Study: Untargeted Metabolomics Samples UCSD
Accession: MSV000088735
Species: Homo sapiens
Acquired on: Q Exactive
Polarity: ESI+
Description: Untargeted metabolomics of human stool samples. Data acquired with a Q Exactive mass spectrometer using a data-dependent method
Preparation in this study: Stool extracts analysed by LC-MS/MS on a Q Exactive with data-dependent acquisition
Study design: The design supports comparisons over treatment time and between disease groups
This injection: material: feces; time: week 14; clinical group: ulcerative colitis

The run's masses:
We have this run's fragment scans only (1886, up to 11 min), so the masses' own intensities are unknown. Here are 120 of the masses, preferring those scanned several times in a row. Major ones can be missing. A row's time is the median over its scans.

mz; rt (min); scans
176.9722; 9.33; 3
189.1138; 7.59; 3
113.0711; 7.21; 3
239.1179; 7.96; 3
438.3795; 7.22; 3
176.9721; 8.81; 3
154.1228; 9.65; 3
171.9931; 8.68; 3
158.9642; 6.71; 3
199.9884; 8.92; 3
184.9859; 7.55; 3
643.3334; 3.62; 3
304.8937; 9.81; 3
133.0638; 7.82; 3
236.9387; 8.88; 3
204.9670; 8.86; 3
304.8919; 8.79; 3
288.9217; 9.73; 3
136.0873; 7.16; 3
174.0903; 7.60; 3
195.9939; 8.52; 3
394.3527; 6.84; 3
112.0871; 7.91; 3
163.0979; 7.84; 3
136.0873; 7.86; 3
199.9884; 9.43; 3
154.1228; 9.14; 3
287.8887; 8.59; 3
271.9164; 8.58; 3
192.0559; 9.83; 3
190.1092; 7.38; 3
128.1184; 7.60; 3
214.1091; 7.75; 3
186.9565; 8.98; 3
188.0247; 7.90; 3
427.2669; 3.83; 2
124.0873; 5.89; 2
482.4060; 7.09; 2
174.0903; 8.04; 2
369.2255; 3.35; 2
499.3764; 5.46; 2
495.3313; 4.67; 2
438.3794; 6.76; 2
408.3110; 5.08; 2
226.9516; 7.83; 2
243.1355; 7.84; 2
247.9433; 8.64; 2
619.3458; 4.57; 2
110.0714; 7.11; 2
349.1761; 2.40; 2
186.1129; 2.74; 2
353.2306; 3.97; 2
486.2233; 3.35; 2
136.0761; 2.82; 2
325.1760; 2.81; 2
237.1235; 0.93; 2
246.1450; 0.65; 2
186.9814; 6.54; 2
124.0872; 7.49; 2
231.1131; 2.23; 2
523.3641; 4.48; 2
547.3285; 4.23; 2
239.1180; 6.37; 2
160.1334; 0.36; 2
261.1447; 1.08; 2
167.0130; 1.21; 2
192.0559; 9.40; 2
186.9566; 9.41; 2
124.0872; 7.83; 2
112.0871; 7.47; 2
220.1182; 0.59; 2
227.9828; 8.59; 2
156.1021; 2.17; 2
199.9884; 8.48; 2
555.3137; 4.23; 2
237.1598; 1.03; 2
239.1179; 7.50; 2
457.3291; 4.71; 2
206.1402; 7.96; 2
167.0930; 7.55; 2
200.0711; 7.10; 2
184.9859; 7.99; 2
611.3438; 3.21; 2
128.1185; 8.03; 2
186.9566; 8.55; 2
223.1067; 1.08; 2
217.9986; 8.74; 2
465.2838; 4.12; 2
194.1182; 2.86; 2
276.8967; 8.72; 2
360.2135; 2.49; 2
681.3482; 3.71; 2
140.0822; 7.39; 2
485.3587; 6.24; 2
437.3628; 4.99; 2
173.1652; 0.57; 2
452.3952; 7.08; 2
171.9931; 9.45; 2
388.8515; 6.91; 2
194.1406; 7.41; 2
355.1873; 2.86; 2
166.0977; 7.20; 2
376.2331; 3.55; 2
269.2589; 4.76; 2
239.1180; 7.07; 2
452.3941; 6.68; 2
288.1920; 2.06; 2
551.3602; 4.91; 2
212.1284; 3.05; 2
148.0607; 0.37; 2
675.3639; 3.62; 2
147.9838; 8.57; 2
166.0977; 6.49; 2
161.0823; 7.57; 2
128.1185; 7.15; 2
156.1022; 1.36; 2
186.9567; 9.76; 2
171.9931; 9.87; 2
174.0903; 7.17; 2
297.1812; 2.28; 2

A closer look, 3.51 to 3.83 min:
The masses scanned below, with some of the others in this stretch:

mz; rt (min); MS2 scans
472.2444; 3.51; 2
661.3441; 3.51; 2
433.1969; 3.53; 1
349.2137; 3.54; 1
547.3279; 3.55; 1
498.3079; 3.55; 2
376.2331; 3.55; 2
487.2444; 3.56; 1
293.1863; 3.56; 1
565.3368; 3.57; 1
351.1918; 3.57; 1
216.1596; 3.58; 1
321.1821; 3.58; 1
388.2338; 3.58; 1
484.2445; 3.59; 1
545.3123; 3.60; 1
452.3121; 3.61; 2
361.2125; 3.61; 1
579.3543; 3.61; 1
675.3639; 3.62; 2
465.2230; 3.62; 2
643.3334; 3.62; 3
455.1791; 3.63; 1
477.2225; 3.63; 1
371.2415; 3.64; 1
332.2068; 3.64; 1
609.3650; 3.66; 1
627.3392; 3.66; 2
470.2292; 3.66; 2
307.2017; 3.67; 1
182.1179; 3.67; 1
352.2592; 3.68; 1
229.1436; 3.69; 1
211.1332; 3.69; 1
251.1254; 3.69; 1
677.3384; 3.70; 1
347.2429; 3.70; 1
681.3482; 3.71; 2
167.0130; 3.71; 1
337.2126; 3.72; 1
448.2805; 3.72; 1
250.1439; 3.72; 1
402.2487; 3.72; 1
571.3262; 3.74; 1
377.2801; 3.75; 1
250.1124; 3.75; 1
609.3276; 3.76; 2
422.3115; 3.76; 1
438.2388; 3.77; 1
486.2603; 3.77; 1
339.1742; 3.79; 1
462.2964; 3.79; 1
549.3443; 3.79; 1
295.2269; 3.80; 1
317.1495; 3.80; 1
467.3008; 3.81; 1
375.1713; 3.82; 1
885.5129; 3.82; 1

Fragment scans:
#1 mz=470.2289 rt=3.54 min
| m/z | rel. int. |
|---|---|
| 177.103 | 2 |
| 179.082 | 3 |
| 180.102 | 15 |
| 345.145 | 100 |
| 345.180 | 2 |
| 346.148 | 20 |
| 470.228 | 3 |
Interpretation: Best ion formula, uncertain: C25H32N3O6+. Another ion of the same compound would help confirm this.
Peak formulas, by exact mass:
  180.102 C10H14NO2+
  345.145 C18H21N2O5+
  470.228 precursor

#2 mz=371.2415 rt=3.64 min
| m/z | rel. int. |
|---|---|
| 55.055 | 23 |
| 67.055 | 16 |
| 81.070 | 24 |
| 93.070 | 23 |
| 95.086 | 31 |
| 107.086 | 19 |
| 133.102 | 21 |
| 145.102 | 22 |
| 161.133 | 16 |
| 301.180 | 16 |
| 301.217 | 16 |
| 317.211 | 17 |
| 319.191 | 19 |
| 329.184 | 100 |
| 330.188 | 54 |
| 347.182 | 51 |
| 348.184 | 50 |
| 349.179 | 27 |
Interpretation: Low-mass fragments fit 161.133 C12H17+, 145.102 C11H13+, 133.102 C10H13+, 107.086 C8H11+, 95.086 C7H11+, 93.070 C7H9+, 81.070 C6H9+, 67.055 C5H7+, 55.055 C4H7+.

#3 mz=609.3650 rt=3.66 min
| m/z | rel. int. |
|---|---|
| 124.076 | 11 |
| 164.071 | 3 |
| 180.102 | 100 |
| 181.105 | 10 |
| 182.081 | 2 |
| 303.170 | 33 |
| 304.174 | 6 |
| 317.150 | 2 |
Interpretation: Candidate ion formulas, none certain: C34H49N4O6+, score 0.18. Low-mass fragments fit 124.076 C7H10NO+.

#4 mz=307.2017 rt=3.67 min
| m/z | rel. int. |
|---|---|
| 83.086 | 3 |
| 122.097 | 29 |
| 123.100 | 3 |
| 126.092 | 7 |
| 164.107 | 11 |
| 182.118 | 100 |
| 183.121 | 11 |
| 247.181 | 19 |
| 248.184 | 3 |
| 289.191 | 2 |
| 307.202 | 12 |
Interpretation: Best ion formula, uncertain: C17H27N2O3+.
Peak formulas, by exact mass:
  122.097 C8H12N+
  126.092 C7H12NO+
  164.107 C10H14NO+
  182.118 C10H16NO2+
  247.181 C15H23N2O+
  307.202 precursor

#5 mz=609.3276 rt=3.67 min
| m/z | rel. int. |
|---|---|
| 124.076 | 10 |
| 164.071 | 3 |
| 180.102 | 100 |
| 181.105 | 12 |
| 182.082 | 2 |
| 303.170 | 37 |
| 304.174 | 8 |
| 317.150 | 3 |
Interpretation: Best ion formula, uncertain: C33H45N4O7+.
Peak formulas, by exact mass:
  124.076 C7H10NO+
  180.102 C10H14NO2+
  303.170 C17H23N2O3+

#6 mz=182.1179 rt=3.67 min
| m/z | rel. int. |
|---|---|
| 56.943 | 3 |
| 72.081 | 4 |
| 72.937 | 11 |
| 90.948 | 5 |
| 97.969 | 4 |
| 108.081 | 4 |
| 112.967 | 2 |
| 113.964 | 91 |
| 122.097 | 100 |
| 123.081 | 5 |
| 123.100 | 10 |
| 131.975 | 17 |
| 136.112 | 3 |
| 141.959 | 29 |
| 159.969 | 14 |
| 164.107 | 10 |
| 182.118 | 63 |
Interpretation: C10H16NO2+; most likely C10H15NO2 as [M+H]+. No structure assigned.

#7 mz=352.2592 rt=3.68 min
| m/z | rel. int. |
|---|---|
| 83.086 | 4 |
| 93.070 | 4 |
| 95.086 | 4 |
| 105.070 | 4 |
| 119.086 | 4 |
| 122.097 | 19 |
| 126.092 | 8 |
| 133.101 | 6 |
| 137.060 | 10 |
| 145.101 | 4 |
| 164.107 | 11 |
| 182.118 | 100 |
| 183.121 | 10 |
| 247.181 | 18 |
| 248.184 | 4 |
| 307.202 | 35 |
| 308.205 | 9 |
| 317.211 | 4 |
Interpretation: Best ion formula, uncertain: C19H34N3O3+.
Peak formulas, by exact mass:
  83.086 C6H11+
  93.070 C7H9+
  95.086 C7H11+
  119.086 C9H11+
  122.097 C8H12N+
  126.092 C7H12NO+
  133.101 C10H13+
  137.060 C8H9O2+
  164.107 C10H14NO+
  182.118 C10H16NO2+
  247.181 C15H23N2O+
  307.202 C17H27N2O3+

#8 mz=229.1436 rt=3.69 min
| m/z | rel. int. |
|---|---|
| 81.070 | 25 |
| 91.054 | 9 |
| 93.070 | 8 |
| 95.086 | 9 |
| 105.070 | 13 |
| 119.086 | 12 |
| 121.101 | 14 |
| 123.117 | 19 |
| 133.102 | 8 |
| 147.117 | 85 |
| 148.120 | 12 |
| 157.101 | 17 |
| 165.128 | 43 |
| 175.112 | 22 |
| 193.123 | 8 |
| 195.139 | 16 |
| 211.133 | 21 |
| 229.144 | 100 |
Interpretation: Tentative: FA 12:2;O2 (C12H20O4, [M+H]+). The places of the oxygens and of any double bond are not determined.
Peak formulas, by exact mass:
  81.070 C6H9+
  91.054 C7H7+
  93.070 C7H9+
  95.086 C7H11+
  105.070 C8H9+
  119.086 C9H11+
  121.101 C9H13+
  123.117 C9H15+
  133.102 C10H13+
  147.117 C11H15+
  157.101 C12H13+
  165.128 C11H17O+
  175.112 C12H15O+
  193.123 C12H17O2+
  229.144 precursor

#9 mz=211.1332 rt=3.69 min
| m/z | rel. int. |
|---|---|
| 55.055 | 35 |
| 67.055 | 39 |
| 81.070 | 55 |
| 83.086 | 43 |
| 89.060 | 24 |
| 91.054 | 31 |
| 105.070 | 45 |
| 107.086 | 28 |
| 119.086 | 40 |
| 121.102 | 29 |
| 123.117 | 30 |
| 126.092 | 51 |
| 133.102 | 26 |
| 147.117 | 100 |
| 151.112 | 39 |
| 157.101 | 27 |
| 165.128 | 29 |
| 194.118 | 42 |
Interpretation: Comes out with scan 8, and together they fit one molecule, C12H20O4, as [M+H]+ there and [M+H-H2O]+ here. So this ion is probably C12H19O3+.
Peak formulas, by exact mass:
  55.055 C4H7+
  67.055 C5H7+
  81.070 C6H9+
  83.086 C6H11+
  91.054 C7H7+
  105.070 C8H9+
  107.086 C8H11+
  119.086 C9H11+
  121.102 C9H13+
  123.117 C9H15+
  133.102 C10H13+
  147.117 C11H15+
  151.112 C10H15O+
  157.101 C12H13+
  165.128 C11H17O+

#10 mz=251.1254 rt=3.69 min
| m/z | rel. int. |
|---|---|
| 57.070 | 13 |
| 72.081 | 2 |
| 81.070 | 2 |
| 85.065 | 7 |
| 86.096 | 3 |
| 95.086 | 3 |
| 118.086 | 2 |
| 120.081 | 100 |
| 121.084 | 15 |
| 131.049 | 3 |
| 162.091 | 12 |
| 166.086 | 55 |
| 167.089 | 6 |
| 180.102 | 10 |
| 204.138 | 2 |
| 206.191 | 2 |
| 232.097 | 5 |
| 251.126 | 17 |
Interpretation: Elutes with scan 8, and the two masses fit one molecule, C12H20O4, as [M+H]+ there and [M+Na]+ here. Going by this scan only: Low-mass fragments fit 120.081 C8H10N+, 85.065 C5H9O+, 57.070 C4H9+.

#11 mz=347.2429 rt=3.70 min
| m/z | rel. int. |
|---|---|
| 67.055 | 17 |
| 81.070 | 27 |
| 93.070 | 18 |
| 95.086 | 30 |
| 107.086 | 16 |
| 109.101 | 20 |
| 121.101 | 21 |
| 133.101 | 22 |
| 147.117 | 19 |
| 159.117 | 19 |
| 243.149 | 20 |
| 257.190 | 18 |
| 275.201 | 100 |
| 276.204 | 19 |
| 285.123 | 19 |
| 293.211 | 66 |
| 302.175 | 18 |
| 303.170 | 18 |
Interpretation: C18H35O6+; most likely C18H34O6 as [M+H]+. No structure assigned.
Peak formulas, by exact mass:
  67.055 C5H7+
  81.070 C6H9+
  93.070 C7H9+
  95.086 C7H11+
  107.086 C8H11+
  109.101 C8H13+
  121.101 C9H13+
  133.101 C10H13+
  147.117 C11H15+
  159.117 C12H15+
  257.190 C18H25O+
  275.201 C18H27O2+
  293.211 C18H29O3+

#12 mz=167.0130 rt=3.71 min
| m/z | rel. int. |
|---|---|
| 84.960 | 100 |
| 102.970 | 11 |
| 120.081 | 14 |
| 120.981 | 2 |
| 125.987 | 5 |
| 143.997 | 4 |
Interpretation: Likely calcium adduct ion: CaC5H7N2O2+.

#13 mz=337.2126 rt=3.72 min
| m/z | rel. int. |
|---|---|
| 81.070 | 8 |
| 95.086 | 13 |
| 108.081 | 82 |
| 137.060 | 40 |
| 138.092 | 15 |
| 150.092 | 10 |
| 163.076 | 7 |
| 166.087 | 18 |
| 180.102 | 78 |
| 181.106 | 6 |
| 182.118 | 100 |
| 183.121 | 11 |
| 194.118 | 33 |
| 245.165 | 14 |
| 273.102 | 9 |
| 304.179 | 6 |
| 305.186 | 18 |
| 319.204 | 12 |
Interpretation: Best formula C18H28N2O4 as [M+H]+; not identified further.
Peak formulas, by exact mass:
  81.070 C6H9+
  95.086 C7H11+
  108.081 C7H10N+
  137.060 C8H9O2+
  138.092 C8H12NO+
  150.092 C9H12NO+
  163.076 C10H11O2+
  166.087 C9H12NO2+
  180.102 C10H14NO2+
  182.118 C10H16NO2+
  194.118 C11H16NO2+
  245.165 C15H21N2O+
  305.186 C17H25N2O3+

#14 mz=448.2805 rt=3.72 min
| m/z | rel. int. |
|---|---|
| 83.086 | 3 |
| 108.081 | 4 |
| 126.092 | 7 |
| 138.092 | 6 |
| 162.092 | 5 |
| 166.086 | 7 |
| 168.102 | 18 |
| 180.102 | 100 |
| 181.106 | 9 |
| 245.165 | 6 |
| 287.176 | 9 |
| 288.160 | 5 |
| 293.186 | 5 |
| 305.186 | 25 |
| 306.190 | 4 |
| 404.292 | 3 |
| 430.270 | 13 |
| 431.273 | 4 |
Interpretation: Best ion formula, uncertain: C24H38N3O5+.
Peak formulas, by exact mass:
  126.092 C7H12NO+
  138.092 C8H12NO+
  162.092 C10H12NO+
  166.086 C9H12NO2+
  168.102 C9H14NO2+
  180.102 C10H14NO2+
  245.165 C15H21N2O+
  287.176 C17H23N2O2+
  288.160 C17H22NO3+
  293.186 C16H25N2O3+
  305.186 C17H25N2O3+
  430.270 C24H36N3O4+

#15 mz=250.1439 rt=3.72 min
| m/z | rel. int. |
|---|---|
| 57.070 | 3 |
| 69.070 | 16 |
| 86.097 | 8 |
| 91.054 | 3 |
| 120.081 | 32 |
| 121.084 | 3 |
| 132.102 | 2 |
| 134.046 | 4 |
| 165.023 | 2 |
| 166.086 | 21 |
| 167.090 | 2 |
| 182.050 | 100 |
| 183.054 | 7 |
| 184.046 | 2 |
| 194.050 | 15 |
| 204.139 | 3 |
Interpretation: The ion is C14H20NO3+. A better scan would help confirm this.

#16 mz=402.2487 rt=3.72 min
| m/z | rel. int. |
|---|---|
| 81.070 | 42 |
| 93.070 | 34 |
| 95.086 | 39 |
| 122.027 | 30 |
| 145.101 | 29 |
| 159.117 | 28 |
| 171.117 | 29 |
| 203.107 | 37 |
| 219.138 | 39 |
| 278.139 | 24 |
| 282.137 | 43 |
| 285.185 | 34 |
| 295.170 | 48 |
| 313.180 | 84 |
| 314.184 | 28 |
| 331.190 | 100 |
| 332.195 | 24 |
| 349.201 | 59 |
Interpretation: C20H36NO7+; most likely C20H32O7 as [M+NH4]+. No structure assigned.
Peak formulas, by exact mass:
  81.070 C6H9+
  93.070 C7H9+
  95.086 C7H11+
  145.101 C11H13+
  159.117 C12H15+
  171.117 C13H15+
  203.107 C13H15O2+
  219.138 C14H19O2+
  285.185 C19H25O2+
  313.180 C20H25O3+
  331.190 C20H27O4+
  349.201 C20H29O5+

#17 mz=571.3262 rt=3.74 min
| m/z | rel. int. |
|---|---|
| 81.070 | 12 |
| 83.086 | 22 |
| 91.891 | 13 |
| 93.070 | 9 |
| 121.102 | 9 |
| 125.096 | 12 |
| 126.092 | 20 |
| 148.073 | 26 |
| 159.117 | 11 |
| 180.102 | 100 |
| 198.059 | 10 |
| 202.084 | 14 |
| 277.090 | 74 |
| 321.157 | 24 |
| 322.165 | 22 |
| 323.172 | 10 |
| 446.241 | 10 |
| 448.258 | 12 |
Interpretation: Low-mass fragments fit 159.117 C12H15+, 126.092 C7H12NO+, 125.096 C8H13O+, 121.102 C9H13+, 93.070 C7H9+, 83.086 C6H11+, 81.070 C6H9+.

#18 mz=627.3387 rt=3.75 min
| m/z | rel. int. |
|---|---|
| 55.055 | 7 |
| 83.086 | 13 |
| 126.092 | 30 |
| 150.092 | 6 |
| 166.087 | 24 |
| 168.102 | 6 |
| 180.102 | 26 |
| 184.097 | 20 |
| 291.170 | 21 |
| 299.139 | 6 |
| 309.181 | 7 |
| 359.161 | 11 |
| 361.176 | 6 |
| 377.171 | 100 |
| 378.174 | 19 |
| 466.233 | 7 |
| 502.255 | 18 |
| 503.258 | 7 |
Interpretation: C33H47N4O8+; most likely C33H46N4O8 as [M+H]+. No structure assigned.
Peak formulas, by exact mass:
  55.055 C4H7+
  83.086 C6H11+
  126.092 C7H12NO+
  150.092 C9H12NO+
  166.087 C9H12NO2+
  168.102 C9H14NO2+
  180.102 C10H14NO2+
  184.097 C9H14NO3+
  291.170 C16H23N2O3+
  299.139 C17H19N2O3+
  309.181 C16H25N2O4+
  359.161 C19H23N2O5+
  361.176 C19H25N2O5+
  377.171 C19H25N2O6+
  466.233 C26H32N3O5+
  502.255 C26H36N3O7+

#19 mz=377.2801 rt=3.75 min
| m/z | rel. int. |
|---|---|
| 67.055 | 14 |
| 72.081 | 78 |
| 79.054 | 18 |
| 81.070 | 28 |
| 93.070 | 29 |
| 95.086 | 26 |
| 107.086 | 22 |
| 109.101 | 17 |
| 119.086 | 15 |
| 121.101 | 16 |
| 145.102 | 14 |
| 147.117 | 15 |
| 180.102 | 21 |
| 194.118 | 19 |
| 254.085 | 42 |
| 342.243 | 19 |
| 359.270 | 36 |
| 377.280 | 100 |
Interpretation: Best ion formula, uncertain: C22H37N2O3+.
Peak formulas, by exact mass:
  67.055 C5H7+
  72.081 C4H10N+
  79.054 C6H7+
  81.070 C6H9+
  93.070 C7H9+
  95.086 C7H11+
  107.086 C8H11+
  109.101 C8H13+
  119.086 C9H11+
  121.101 C9H13+
  145.102 C11H13+
  147.117 C11H15+
  180.102 C10H14NO2+
  194.118 C11H16NO2+
  342.243 C22H32NO2+
  359.270 C22H35N2O2+
  377.280 precursor
Ranked candidates for C22H36N2O3 [M+H]+:
  0.10 CC(=NO)C1CCC2C3CCC4CC(=NO)CCC4(C)C3C(C)(O)CC12C
  0.90 other

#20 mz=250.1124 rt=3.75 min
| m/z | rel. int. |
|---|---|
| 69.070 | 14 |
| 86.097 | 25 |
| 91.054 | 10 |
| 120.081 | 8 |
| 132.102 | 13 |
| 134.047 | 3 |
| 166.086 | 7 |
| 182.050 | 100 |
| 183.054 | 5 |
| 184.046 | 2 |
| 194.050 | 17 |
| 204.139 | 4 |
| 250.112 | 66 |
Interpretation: Tentatively N-(3-methylbut-2-enyl)-2-methylsulfanyl-7H-purin-6-amine, CSc1nc(NCC=C(C)C)c2[nH]cnc2n1 (C11H15N5S, [M+H]+).
Peak formulas, by exact mass:
  69.070 C5H9+
  86.097 C5H12N+
  91.054 C7H7+
  120.081 C8H10N+
  182.050 C6H8N5S+
  194.050 C7H8N5S+
  250.112 precursor
Ranked candidates for C11H15N5S [M+H]+:
  0.58 N-(3-methylbut-2-enyl)-2-methylsulfanyl-7H-purin-6-amine, CSc1nc(NCC=C(C)C)c2[nH]cnc2n1
  0.42 other

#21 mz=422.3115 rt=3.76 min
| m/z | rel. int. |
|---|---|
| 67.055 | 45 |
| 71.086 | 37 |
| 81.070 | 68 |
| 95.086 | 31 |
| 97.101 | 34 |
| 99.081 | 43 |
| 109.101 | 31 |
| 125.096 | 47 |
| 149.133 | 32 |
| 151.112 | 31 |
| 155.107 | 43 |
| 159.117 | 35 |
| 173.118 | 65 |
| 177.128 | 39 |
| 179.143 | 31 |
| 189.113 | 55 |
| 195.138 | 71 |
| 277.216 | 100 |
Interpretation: Likely the lipid MG 18:1;O3 (C21H40O7, [M+NH4]+).
Peak formulas, by exact mass:
  67.055 C5H7+
  71.086 C5H11+
  81.070 C6H9+
  95.086 C7H11+
  97.101 C7H13+
  99.081 C6H11O+
  109.101 C8H13+
  125.096 C8H13O+
  149.133 C11H17+
  151.112 C10H15O+
  155.107 C9H15O2+
  159.117 C12H15+
  173.118 C9H17O3+
  177.128 C12H17O+
  179.143 C12H19O+
  189.113 C9H17O4+
  195.138 C12H19O2+
  277.216 C18H29O2+

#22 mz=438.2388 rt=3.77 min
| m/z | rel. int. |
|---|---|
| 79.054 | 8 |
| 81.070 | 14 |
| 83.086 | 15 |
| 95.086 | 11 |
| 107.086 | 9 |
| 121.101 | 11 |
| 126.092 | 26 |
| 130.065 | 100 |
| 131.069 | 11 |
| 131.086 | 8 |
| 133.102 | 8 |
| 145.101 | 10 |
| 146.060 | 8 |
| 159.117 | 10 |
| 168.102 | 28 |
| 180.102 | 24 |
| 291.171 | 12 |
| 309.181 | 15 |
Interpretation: Best ion formula, uncertain: C25H32N3O4+.
Peak formulas, by exact mass:
  79.054 C6H7+
  81.070 C6H9+
  83.086 C6H11+
  95.086 C7H11+
  107.086 C8H11+
  121.101 C9H13+
  126.092 C7H12NO+
  130.065 C9H8N+
  131.086 C10H11+
  133.102 C10H13+
  145.101 C11H13+
  146.060 C9H8NO+
  159.117 C12H15+
  168.102 C9H14NO2+
  180.102 C10H14NO2+
  291.171 C16H23N2O3+
  309.181 C16H25N2O4+
Ranked candidates for C25H31N3O4 [M+H]+:
  0.19 CC(C)N(CC(O)COc1cccc2[nH]ccc12)CC(O)COc1cccc2[nH]ccc12
  0.81 other

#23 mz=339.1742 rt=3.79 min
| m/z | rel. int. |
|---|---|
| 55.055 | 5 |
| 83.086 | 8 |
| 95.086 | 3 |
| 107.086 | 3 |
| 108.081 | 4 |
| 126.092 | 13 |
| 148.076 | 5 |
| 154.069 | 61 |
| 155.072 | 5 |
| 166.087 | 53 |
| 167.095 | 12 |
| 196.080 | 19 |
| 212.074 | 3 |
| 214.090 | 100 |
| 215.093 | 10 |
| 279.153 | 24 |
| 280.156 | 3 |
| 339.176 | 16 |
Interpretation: Best ion formula, uncertain: C17H27N2O3S+.
Peak formulas, by exact mass:
  55.055 C4H7+
  83.086 C6H11+
  108.081 C7H10N+
  126.092 C7H12NO+
  148.076 C9H10NO+
  154.069 C8H12NS+
  166.087 C9H12NO2+
  167.095 C9H13NO2+•
  196.080 C10H14NOS+
  214.090 C10H16NO2S+
  279.153 C15H23N2OS+
  339.176 precursor

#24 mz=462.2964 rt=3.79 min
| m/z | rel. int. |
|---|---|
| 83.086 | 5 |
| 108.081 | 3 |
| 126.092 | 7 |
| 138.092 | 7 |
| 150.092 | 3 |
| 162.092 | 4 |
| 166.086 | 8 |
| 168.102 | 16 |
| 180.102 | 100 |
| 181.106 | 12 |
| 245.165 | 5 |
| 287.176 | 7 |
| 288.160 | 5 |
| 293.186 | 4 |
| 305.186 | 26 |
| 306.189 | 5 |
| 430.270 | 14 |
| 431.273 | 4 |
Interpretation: Candidate ion formulas, none certain: C25H40N3O5+, score 0.69. If right, neutral C25H39N3O5, [M+H]+. If C25H40N3O5+: fragment formulas: 430.270 C24H36N3O4+, 305.186 C17H25N2O3+, 293.186 C16H25N2O3+, 288.160 C17H22NO3+, 287.176 C17H23N2O2+, 245.165 C15H21N2O+, 180.102 C10H14NO2+, 168.102 C9H14NO2+, 166.086 C9H12NO2+, 162.092 C10H12NO+, 138.092 C8H12NO+, 126.092 C7H12NO+, 83.086 C6H11+. Mass differences fit CH4O to 430.270.

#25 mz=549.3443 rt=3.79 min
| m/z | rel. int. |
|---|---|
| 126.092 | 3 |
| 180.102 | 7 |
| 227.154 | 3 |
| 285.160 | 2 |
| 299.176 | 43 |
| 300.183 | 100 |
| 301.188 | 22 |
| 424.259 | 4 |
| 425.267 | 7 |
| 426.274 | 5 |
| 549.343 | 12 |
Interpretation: Candidate ion formulas, none certain: C32H45N4O4+, score 0.19.

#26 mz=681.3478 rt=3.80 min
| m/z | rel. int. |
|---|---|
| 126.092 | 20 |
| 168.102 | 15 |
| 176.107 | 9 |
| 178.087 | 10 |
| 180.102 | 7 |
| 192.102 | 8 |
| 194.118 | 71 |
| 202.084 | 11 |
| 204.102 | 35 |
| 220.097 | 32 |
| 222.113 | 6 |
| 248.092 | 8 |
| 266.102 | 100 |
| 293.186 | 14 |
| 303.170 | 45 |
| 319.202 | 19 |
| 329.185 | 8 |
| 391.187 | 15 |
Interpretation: Low-mass fragments fit 126.092 C7H12NO+.

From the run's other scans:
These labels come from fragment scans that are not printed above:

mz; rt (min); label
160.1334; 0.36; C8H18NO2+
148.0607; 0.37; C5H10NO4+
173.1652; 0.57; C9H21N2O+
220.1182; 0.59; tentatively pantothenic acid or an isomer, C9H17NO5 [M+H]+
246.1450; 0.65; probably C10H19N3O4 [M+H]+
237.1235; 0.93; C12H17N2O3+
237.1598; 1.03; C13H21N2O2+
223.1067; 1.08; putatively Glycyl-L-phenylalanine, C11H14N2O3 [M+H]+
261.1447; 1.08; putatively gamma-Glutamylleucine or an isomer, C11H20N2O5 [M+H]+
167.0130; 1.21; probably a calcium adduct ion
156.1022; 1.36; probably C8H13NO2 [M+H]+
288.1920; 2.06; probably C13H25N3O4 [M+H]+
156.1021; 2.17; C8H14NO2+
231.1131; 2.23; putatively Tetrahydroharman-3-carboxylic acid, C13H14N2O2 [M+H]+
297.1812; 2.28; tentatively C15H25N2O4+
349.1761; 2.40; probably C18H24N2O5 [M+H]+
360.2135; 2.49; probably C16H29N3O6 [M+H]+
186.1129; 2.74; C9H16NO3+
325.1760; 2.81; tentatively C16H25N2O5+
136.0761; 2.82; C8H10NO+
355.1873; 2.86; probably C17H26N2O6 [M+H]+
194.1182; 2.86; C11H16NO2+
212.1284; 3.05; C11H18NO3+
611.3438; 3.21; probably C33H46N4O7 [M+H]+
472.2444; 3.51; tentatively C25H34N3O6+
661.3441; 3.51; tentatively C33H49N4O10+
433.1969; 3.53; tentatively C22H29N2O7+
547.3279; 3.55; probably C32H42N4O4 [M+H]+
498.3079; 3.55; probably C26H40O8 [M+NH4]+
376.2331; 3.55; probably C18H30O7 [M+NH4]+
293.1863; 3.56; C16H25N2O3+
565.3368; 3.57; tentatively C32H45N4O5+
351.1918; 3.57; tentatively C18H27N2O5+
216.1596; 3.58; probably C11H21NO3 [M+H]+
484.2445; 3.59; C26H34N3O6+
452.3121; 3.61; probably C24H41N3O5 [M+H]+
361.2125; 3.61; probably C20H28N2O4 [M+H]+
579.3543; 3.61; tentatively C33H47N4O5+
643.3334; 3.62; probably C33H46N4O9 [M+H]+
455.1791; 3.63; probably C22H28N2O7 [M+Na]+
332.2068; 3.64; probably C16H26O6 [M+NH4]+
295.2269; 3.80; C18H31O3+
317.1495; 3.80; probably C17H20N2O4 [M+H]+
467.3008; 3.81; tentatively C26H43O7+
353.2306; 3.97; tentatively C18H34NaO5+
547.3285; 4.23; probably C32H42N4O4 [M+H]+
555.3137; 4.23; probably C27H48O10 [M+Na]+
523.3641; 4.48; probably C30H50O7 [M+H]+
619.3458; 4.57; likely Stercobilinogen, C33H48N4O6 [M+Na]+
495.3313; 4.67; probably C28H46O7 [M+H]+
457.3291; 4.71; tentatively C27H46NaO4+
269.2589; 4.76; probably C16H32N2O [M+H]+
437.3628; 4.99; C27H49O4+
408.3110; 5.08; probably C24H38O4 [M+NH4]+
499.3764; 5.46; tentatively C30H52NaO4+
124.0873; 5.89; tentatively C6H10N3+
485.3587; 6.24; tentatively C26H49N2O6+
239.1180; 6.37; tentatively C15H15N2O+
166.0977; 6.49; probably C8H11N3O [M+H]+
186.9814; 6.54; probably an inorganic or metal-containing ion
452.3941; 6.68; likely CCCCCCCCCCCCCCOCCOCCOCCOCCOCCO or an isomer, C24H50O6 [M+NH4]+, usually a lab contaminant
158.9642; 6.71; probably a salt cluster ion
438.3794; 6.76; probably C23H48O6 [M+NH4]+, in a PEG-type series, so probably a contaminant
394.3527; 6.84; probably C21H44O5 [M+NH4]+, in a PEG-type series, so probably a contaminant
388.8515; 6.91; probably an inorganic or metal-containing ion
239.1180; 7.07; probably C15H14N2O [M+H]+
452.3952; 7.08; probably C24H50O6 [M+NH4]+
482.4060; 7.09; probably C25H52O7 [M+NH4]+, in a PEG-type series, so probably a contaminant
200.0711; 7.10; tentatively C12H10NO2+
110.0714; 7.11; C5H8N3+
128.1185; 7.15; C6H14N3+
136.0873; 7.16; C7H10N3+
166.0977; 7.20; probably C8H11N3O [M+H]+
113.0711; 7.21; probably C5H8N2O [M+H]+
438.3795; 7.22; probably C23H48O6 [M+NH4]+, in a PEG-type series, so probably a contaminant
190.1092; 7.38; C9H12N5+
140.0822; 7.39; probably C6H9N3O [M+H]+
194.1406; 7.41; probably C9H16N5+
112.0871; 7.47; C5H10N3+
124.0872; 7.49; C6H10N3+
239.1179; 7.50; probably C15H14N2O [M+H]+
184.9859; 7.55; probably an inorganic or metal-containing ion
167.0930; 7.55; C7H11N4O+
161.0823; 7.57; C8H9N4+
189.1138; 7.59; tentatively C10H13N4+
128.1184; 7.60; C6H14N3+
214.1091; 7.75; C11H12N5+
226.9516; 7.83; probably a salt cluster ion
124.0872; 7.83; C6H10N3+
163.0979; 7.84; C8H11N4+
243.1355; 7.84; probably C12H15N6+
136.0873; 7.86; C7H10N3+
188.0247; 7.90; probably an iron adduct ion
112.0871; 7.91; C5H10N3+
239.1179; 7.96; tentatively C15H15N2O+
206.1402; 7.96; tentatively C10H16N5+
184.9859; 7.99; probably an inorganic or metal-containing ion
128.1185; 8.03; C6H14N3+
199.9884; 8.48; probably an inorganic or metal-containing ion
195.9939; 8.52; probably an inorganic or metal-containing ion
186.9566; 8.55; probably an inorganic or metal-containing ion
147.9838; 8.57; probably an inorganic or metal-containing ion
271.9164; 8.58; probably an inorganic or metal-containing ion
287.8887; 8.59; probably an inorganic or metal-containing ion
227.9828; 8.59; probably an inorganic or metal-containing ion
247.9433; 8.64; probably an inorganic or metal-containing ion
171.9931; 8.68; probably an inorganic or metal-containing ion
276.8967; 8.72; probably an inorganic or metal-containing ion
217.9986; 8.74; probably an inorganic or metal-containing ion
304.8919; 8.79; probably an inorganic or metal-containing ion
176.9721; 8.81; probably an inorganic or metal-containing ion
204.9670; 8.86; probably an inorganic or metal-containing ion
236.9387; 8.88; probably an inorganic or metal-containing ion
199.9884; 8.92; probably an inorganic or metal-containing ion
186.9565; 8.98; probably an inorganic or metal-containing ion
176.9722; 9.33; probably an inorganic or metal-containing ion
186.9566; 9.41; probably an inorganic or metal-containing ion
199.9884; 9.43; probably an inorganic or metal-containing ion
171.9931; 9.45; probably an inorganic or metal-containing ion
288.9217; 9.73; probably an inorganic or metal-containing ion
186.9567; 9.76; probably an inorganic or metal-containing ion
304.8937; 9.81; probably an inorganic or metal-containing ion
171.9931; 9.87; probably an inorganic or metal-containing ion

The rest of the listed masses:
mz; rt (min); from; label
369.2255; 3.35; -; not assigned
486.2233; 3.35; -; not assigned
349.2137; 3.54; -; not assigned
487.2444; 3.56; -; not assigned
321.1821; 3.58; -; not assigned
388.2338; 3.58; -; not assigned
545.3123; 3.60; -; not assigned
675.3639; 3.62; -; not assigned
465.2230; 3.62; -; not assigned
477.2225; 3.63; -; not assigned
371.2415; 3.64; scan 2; not assigned
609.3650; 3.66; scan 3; not assigned
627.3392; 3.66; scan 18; probably C33H46N4O8 [M+H]+
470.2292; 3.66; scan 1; tentatively C25H32N3O6+
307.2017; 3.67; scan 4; tentatively C17H27N2O3+
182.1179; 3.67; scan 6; probably C10H15NO2 [M+H]+
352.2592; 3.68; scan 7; tentatively C19H34N3O3+
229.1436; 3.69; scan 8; tentatively FA 12:2;O2 or an isomer, C12H20O4 [M+H]+
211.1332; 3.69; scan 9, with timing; probably [M+H-H2O]+ of the molecule that gives 229.1436 (tentatively FA 12:2;O2 or an isomer)
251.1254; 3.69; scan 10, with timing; probably [M+Na]+ of the molecule that gives 229.1436 (tentatively FA 12:2;O2 or an isomer)
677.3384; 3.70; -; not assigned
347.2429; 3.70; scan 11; probably C18H34O6 [M+H]+
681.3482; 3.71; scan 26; not assigned
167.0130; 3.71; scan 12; probably a calcium adduct ion
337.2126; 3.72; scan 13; probably C18H28N2O4 [M+H]+
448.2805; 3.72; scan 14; tentatively C24H38N3O5+
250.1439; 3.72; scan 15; probably C14H20NO3+
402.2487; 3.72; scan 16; probably C20H32O7 [M+NH4]+
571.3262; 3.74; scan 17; not assigned
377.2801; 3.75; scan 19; tentatively C22H37N2O3+
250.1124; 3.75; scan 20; tentatively N-(3-methylbut-2-enyl)-2-methylsulfanyl-7H-purin-6-amine, C11H15N5S [M+H]+
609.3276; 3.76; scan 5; tentatively C33H45N4O7+
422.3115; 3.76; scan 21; likely MG 18:1;O3, C21H40O7 [M+NH4]+
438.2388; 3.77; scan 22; tentatively C25H32N3O4+
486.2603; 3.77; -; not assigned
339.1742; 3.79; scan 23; tentatively C17H27N2O3S+
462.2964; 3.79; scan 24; not assigned
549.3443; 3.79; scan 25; not assigned
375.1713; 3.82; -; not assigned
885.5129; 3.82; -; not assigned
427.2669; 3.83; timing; probably [M+Na]+ of the molecule that gives 422.3115 (likely MG 18:1;O3)
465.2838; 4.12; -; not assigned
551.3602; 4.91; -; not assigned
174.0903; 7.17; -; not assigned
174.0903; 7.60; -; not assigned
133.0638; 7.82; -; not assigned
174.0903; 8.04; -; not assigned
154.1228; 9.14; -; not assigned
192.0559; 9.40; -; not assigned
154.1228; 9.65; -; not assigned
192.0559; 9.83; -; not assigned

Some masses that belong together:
- At 3.69 min, 3 masses probably come from one molecule, tentatively FA 12:2;O2 or an isomer (C12H20O4): 229.1436 [M+H]+, 251.1254 [M+Na]+ and 211.1332 [M+H-H2O]+.
- At 3.76 min, 2 masses probably come from one molecule, likely MG 18:1;O3 (C21H40O7): 422.3115 [M+NH4]+ and 427.2669 [M+Na]+.